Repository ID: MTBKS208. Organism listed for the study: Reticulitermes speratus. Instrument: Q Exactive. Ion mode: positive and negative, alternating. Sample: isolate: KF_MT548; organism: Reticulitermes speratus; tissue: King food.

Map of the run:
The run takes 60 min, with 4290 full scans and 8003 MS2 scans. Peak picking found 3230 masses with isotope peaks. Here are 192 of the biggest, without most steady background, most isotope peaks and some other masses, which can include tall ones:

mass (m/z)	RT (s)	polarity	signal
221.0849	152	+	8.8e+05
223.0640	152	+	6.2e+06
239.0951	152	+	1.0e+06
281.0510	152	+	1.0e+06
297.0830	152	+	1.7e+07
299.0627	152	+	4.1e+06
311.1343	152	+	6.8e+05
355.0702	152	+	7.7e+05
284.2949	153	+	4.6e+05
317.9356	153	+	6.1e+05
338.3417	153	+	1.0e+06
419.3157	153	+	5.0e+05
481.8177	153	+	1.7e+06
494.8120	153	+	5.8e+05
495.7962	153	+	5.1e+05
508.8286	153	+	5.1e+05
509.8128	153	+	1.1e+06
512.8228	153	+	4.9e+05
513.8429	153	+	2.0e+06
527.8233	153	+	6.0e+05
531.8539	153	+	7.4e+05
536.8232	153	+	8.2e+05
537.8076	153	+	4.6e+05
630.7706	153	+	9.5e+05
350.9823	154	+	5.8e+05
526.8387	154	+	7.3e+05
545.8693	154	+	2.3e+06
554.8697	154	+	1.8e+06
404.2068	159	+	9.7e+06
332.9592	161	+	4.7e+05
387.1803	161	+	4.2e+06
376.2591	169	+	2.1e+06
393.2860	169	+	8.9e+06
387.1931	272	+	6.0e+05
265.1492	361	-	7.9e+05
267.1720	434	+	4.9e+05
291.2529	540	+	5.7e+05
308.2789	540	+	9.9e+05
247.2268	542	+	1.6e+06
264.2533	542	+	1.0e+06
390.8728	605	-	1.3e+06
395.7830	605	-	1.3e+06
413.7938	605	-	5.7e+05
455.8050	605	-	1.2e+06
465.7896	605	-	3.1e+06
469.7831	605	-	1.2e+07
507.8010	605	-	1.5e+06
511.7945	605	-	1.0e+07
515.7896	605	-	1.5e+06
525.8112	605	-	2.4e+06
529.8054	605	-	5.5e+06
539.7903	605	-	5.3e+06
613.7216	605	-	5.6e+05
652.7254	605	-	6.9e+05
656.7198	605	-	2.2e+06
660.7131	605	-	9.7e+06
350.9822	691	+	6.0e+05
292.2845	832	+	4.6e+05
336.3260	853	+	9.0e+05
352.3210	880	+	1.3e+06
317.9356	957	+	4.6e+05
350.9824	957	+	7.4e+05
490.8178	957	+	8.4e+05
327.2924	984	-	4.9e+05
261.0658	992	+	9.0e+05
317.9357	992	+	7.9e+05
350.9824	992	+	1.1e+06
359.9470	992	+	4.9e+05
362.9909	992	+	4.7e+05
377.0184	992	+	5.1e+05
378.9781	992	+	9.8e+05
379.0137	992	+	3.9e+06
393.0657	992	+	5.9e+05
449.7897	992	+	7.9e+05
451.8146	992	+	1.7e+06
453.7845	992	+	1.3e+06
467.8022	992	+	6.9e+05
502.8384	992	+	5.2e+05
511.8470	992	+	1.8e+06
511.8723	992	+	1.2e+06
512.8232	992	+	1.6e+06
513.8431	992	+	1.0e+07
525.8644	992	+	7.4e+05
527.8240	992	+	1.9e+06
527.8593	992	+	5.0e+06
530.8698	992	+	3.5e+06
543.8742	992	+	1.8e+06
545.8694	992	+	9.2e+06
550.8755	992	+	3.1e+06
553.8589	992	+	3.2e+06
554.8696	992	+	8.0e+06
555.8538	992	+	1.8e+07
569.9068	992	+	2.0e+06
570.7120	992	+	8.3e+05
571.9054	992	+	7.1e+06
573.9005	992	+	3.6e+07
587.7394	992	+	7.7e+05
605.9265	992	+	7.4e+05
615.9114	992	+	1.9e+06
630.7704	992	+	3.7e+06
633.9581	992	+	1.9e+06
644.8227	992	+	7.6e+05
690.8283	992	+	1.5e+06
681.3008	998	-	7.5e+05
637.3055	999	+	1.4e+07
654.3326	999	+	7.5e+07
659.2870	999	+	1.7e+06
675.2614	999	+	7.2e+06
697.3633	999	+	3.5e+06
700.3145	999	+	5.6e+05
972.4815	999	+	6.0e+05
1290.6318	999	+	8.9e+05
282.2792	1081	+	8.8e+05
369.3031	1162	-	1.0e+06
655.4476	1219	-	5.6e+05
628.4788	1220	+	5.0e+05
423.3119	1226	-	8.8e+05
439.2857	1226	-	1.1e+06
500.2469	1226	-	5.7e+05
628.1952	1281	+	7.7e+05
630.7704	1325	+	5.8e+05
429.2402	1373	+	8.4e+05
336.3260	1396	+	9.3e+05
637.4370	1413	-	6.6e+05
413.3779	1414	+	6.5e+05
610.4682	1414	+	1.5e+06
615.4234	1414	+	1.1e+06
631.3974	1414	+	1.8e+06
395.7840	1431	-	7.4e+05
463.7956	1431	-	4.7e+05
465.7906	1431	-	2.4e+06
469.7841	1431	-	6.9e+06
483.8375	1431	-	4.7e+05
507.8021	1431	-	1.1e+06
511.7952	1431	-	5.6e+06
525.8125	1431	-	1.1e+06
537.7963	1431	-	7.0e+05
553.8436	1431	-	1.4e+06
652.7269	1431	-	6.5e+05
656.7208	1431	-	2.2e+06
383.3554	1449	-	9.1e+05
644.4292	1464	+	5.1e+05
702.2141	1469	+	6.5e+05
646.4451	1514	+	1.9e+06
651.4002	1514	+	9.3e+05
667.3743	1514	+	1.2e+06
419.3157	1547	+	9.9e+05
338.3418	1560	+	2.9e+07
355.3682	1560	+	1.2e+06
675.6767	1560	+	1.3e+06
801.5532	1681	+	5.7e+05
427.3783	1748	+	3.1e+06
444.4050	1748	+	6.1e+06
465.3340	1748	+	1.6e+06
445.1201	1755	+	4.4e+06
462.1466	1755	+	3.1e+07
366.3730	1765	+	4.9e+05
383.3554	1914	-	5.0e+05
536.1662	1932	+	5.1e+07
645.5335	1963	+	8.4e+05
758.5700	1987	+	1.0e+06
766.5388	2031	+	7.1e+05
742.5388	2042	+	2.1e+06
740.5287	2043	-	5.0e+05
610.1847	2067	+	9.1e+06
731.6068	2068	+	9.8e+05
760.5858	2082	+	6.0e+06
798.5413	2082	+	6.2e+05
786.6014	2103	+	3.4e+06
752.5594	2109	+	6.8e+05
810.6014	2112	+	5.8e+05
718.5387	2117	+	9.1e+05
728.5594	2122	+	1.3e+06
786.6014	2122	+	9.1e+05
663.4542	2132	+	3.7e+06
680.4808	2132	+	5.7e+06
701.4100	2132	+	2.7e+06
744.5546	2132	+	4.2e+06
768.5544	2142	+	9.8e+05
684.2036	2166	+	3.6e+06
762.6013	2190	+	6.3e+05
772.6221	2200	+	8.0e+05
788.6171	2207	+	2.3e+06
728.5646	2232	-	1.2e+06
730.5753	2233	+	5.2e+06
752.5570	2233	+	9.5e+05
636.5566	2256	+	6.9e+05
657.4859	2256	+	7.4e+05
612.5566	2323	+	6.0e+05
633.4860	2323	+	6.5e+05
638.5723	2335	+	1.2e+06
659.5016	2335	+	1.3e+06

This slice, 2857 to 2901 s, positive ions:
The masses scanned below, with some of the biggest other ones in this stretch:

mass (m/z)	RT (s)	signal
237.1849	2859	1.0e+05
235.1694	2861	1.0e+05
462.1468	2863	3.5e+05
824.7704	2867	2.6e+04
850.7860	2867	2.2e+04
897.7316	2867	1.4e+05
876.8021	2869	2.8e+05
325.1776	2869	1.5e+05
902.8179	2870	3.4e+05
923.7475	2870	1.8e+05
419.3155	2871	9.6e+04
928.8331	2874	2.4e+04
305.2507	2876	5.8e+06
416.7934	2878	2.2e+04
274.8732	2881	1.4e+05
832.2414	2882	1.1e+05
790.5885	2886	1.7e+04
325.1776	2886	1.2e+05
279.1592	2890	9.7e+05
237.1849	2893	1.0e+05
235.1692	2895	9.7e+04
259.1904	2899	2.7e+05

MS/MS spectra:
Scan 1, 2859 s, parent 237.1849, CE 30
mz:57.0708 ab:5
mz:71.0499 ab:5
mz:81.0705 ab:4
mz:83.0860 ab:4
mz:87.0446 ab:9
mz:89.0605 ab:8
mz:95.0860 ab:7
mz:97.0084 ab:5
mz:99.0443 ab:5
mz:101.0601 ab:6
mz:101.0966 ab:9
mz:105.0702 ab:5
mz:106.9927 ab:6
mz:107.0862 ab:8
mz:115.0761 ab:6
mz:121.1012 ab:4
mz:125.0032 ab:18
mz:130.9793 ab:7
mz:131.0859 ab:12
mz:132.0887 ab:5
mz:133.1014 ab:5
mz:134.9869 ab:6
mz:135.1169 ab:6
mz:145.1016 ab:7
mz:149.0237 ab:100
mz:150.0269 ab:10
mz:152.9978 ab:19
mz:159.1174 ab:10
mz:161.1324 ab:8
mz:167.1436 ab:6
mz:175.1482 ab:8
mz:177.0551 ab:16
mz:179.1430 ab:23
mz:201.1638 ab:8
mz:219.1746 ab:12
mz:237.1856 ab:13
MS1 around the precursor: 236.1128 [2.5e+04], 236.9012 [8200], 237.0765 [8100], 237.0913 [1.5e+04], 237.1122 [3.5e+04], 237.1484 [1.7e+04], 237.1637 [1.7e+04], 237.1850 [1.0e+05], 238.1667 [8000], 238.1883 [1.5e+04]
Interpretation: Ion C15H25O2+, likely [M+H]+ of C15H24O2; structure open. Some main peaks are unassigned, so the spectrum may be mixed.

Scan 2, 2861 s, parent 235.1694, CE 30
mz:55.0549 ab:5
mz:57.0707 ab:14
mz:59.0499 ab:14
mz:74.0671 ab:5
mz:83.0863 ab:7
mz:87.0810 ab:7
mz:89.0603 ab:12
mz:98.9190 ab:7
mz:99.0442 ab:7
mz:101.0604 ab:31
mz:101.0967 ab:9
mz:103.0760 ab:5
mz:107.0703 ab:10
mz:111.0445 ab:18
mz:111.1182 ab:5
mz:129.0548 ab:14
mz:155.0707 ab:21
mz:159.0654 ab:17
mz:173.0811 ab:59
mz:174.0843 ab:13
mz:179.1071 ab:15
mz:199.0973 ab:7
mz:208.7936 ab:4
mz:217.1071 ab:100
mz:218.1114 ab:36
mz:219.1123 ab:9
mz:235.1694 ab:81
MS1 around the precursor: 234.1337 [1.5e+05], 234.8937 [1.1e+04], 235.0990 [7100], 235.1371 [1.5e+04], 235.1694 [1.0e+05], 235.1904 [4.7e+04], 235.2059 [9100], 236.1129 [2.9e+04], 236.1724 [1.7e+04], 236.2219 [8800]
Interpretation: Ion formula C15H23O2+; adduct and structure open. Another ion of the same compound would help confirm this. Some main peaks are unassigned, so the spectrum may be mixed.

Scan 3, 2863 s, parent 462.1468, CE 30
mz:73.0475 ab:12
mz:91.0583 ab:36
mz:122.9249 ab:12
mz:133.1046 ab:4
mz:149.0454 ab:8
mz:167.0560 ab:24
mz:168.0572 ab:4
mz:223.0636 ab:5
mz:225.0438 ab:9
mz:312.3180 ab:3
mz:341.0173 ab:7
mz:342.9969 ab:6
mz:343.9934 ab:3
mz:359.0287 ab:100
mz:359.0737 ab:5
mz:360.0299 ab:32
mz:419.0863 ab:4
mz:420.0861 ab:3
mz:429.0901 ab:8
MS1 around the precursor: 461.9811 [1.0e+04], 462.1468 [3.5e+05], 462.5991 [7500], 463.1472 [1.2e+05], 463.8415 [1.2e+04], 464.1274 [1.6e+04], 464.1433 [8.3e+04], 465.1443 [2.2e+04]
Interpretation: Likely siloxane background ion.

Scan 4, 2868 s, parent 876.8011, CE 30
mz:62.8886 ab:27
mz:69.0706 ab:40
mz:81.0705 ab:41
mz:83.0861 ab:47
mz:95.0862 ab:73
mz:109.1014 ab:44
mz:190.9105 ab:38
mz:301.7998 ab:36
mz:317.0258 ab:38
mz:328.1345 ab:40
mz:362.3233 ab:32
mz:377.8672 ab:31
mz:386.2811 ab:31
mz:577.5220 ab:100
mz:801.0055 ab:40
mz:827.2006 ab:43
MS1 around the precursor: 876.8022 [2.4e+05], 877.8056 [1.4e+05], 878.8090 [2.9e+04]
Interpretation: Tentative composition C55H106NO6+.

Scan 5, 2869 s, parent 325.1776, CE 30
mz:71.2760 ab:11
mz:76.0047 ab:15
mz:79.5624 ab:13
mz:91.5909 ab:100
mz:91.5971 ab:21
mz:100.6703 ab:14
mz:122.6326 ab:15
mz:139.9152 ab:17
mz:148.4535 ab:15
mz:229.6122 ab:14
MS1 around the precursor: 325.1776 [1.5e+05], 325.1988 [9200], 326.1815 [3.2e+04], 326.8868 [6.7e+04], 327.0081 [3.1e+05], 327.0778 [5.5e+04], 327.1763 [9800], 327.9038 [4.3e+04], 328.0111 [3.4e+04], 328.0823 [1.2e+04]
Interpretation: Ion formula C16H30KO4+; adduct and structure open. Another ion of the same compound would help confirm this. Some main peaks are unassigned, so the spectrum may be mixed.

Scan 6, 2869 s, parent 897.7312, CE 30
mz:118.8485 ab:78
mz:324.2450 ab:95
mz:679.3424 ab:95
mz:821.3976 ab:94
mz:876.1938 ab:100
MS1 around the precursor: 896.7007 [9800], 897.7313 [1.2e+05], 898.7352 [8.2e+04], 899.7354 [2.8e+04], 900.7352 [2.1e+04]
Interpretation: Tentative composition C55H102KO6+. Another ion of the same compound would help confirm this. Some main peaks are unassigned, so the spectrum may be mixed.

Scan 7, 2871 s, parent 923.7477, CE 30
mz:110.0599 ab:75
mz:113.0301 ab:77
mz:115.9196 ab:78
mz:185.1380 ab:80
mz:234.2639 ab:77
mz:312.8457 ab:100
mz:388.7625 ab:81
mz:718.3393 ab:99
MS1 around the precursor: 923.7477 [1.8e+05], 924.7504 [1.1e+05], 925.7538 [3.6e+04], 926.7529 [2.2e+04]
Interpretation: Ion formula C57H104KO6+; adduct and structure open. Another ion of the same compound would help confirm this. Some main peaks are unassigned, so the spectrum may be mixed.

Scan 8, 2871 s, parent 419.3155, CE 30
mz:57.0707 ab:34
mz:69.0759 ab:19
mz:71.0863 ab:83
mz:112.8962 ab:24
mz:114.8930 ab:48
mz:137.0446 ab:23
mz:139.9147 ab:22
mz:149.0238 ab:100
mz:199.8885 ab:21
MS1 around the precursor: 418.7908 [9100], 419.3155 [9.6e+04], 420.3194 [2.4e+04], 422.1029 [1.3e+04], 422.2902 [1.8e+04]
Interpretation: Tentatively Diisononyl phthalate, CC(C)CCCCCCOC(=O)c1ccccc1C(=O)OCCCCCCC(C)C or a related isomer (C26H42O4, [M+H]+). A better scan would help confirm this.
Peaks:
57.0707 C4H9+
71.0863 C5H11+
149.0238 C8H5O3+

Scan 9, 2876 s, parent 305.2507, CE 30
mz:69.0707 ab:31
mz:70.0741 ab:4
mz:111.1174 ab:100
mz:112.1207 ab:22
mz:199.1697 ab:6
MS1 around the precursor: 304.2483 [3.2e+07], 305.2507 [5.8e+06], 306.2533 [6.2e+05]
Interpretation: Tentative composition C16H34NO4+. What was isolated is the M+1 isotope of that ion.

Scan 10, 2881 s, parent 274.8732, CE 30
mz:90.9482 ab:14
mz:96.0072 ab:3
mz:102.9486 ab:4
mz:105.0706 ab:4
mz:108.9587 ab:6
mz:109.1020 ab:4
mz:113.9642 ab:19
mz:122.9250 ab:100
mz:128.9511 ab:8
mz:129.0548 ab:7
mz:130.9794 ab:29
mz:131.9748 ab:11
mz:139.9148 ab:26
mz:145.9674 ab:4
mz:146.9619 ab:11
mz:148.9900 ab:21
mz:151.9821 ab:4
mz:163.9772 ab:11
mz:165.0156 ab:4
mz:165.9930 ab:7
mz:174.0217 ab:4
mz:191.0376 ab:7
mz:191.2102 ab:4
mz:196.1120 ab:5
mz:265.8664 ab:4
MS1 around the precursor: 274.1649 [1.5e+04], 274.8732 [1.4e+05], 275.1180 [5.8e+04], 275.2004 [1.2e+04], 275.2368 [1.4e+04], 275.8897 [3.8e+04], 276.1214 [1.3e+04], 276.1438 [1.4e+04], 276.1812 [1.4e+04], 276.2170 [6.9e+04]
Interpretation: Likely inorganic or metal-containing ion.

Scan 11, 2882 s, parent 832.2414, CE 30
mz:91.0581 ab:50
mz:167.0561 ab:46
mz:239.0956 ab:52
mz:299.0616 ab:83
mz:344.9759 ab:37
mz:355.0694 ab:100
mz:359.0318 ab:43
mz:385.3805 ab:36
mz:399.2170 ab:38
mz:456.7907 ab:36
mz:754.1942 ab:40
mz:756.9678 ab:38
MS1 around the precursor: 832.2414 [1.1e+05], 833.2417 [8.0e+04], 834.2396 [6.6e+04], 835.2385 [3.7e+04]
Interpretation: Likely siloxane background ion. A better scan would help confirm this.

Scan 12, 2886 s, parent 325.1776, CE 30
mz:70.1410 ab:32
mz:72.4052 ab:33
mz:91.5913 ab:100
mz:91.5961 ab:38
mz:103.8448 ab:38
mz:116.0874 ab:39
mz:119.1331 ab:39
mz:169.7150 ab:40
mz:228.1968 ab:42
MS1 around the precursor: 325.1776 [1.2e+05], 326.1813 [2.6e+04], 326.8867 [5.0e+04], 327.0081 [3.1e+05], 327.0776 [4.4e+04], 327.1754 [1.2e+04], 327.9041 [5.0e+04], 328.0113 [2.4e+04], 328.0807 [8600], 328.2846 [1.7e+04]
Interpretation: Ion formula C16H30KO4+; adduct and structure open. Another ion of the same compound would help confirm this. Some main peaks are unassigned, so the spectrum may be mixed.

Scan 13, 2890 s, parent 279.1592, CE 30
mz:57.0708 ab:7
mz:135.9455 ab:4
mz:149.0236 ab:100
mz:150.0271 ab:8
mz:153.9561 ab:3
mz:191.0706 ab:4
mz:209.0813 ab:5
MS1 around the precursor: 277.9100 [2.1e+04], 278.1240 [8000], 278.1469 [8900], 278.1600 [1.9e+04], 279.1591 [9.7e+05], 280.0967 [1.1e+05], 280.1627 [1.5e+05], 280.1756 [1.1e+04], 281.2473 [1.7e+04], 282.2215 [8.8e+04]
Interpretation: Tentatively Dibutyl phthalate, CCCCOC(=O)c1ccccc1C(=O)OCCCC or a related isomer (C16H22O4, [M+H]+). Likely class: Benzene and substituted derivatives.
Peaks:
57.0708 C4H9+
149.0236 C8H5O3+
209.0813 C11H13O4+ (C5H10 lost)

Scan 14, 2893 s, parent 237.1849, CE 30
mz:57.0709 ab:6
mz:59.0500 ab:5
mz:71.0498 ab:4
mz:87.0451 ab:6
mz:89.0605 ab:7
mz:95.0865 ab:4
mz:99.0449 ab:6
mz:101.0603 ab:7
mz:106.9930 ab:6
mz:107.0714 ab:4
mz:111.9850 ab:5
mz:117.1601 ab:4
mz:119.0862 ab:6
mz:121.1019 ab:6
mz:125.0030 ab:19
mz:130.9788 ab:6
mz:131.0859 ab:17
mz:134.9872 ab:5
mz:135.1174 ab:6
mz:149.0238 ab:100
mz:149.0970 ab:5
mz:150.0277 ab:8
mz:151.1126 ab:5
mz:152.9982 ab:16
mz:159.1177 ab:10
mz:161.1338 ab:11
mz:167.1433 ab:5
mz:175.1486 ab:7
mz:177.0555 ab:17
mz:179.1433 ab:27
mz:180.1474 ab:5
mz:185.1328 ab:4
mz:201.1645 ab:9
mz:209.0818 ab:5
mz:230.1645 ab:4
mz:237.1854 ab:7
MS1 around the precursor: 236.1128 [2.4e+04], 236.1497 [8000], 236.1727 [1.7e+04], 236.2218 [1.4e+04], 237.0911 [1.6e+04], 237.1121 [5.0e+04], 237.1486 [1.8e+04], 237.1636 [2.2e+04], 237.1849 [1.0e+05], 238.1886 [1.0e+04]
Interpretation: Ion C15H25O2+, likely [M+H]+ of C15H24O2; structure open. Some main peaks are unassigned, so the spectrum may be mixed. The spectrum may be mixed.

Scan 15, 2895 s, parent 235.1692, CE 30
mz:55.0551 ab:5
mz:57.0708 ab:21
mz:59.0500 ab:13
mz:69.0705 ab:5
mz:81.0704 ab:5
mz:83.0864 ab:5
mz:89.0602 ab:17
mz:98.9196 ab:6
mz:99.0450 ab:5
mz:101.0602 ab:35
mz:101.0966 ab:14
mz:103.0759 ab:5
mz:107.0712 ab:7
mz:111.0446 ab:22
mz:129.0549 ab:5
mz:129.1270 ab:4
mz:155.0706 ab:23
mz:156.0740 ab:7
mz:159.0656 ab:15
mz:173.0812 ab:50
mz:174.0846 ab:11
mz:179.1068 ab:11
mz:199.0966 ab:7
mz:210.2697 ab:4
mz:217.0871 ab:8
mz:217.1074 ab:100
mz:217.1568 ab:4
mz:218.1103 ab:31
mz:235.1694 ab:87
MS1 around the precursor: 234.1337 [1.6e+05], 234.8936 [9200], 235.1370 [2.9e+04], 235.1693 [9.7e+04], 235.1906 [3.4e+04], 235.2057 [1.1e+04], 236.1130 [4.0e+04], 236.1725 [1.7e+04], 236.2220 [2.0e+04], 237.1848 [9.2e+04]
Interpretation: Ion formula C15H23O2+; adduct and structure open. Another ion of the same compound would help confirm this. Some main peaks are unassigned, so the spectrum may be mixed.

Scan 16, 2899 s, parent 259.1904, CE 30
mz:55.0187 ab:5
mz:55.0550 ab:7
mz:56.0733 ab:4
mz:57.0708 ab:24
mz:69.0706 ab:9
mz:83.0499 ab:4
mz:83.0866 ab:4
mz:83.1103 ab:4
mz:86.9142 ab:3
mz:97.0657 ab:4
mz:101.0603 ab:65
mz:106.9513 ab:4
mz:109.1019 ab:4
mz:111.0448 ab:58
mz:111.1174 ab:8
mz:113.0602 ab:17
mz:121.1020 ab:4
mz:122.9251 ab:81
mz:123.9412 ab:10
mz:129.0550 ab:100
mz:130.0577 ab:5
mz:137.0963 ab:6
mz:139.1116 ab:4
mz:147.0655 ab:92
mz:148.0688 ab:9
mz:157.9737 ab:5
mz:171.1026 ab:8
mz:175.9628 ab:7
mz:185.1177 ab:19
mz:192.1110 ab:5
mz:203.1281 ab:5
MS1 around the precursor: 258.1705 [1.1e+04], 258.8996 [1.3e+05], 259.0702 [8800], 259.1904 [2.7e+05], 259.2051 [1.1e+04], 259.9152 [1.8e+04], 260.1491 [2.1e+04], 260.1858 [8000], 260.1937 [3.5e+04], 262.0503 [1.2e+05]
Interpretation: Ion C14H27O4+, likely [M+H]+ of C14H26O4; structure open.
Peaks:
55.0187 C3H3O+
55.0550 C4H7+
57.0708 C4H9+
69.0706 C5H9+
83.0866 C6H11+
101.0603 C5H9O2+
111.0448 C6H7O2+
111.1174 C8H15+
113.0602 C6H9O2+
121.1020 C9H13+
129.0550 C6H9O3+
137.0963 C9H13O+
147.0655 C6H11O4+
171.1026 C9H15O3+ (C5H12O lost)
185.1177 C10H17O3+ (C4H10O lost)
203.1281 C10H19O4+ (C4H8 lost)

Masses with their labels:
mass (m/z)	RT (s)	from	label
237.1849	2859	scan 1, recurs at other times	probably C15H24O2 [M+H]+ (the spectrum may be mixed) (perhaps background, or a peak's tail)
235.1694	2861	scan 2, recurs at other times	probably C15H23O2+ (the spectrum may be mixed) (perhaps background, or a peak's tail)
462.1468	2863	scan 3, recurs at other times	probably a siloxane background ion (perhaps background, or a peak's tail)
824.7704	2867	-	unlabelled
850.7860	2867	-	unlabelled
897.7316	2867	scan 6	tentatively C55H102KO6+ (the spectrum may be mixed)
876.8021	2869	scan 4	tentatively C55H106NO6+
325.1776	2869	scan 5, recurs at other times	probably C16H30KO4+ (the spectrum may be mixed) (perhaps background, or a peak's tail)
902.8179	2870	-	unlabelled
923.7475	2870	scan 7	probably C57H104KO6+ (the spectrum may be mixed)
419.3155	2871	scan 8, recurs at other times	tentatively Diisononyl phthalate or an isomer, C26H42O4 [M+H]+, usually a lab contaminant (perhaps background, or a peak's tail)
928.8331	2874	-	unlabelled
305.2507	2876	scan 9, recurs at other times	perhaps an isotope peak of C16H34NO4+ (perhaps background, or a peak's tail)
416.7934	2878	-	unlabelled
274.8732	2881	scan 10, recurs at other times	probably an inorganic or metal-containing ion (perhaps background, or a peak's tail)
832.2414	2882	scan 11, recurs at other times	probably a siloxane background ion (perhaps background, or a peak's tail)
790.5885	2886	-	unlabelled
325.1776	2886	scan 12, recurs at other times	probably C16H30KO4+ (the spectrum may be mixed) (perhaps background, or a peak's tail)
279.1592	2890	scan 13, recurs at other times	tentatively Dibutyl phthalate or an isomer, C16H22O4 [M+H]+, usually a lab contaminant (perhaps background, or a peak's tail)
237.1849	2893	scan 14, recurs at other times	probably C15H24O2 [M+H]+ (the spectrum may be mixed) (perhaps background, or a peak's tail)
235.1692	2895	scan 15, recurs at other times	probably C15H23O2+ (the spectrum may be mixed) (perhaps background, or a peak's tail)
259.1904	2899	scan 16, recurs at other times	probably C14H26O4 [M+H]+ (perhaps background, or a peak's tail)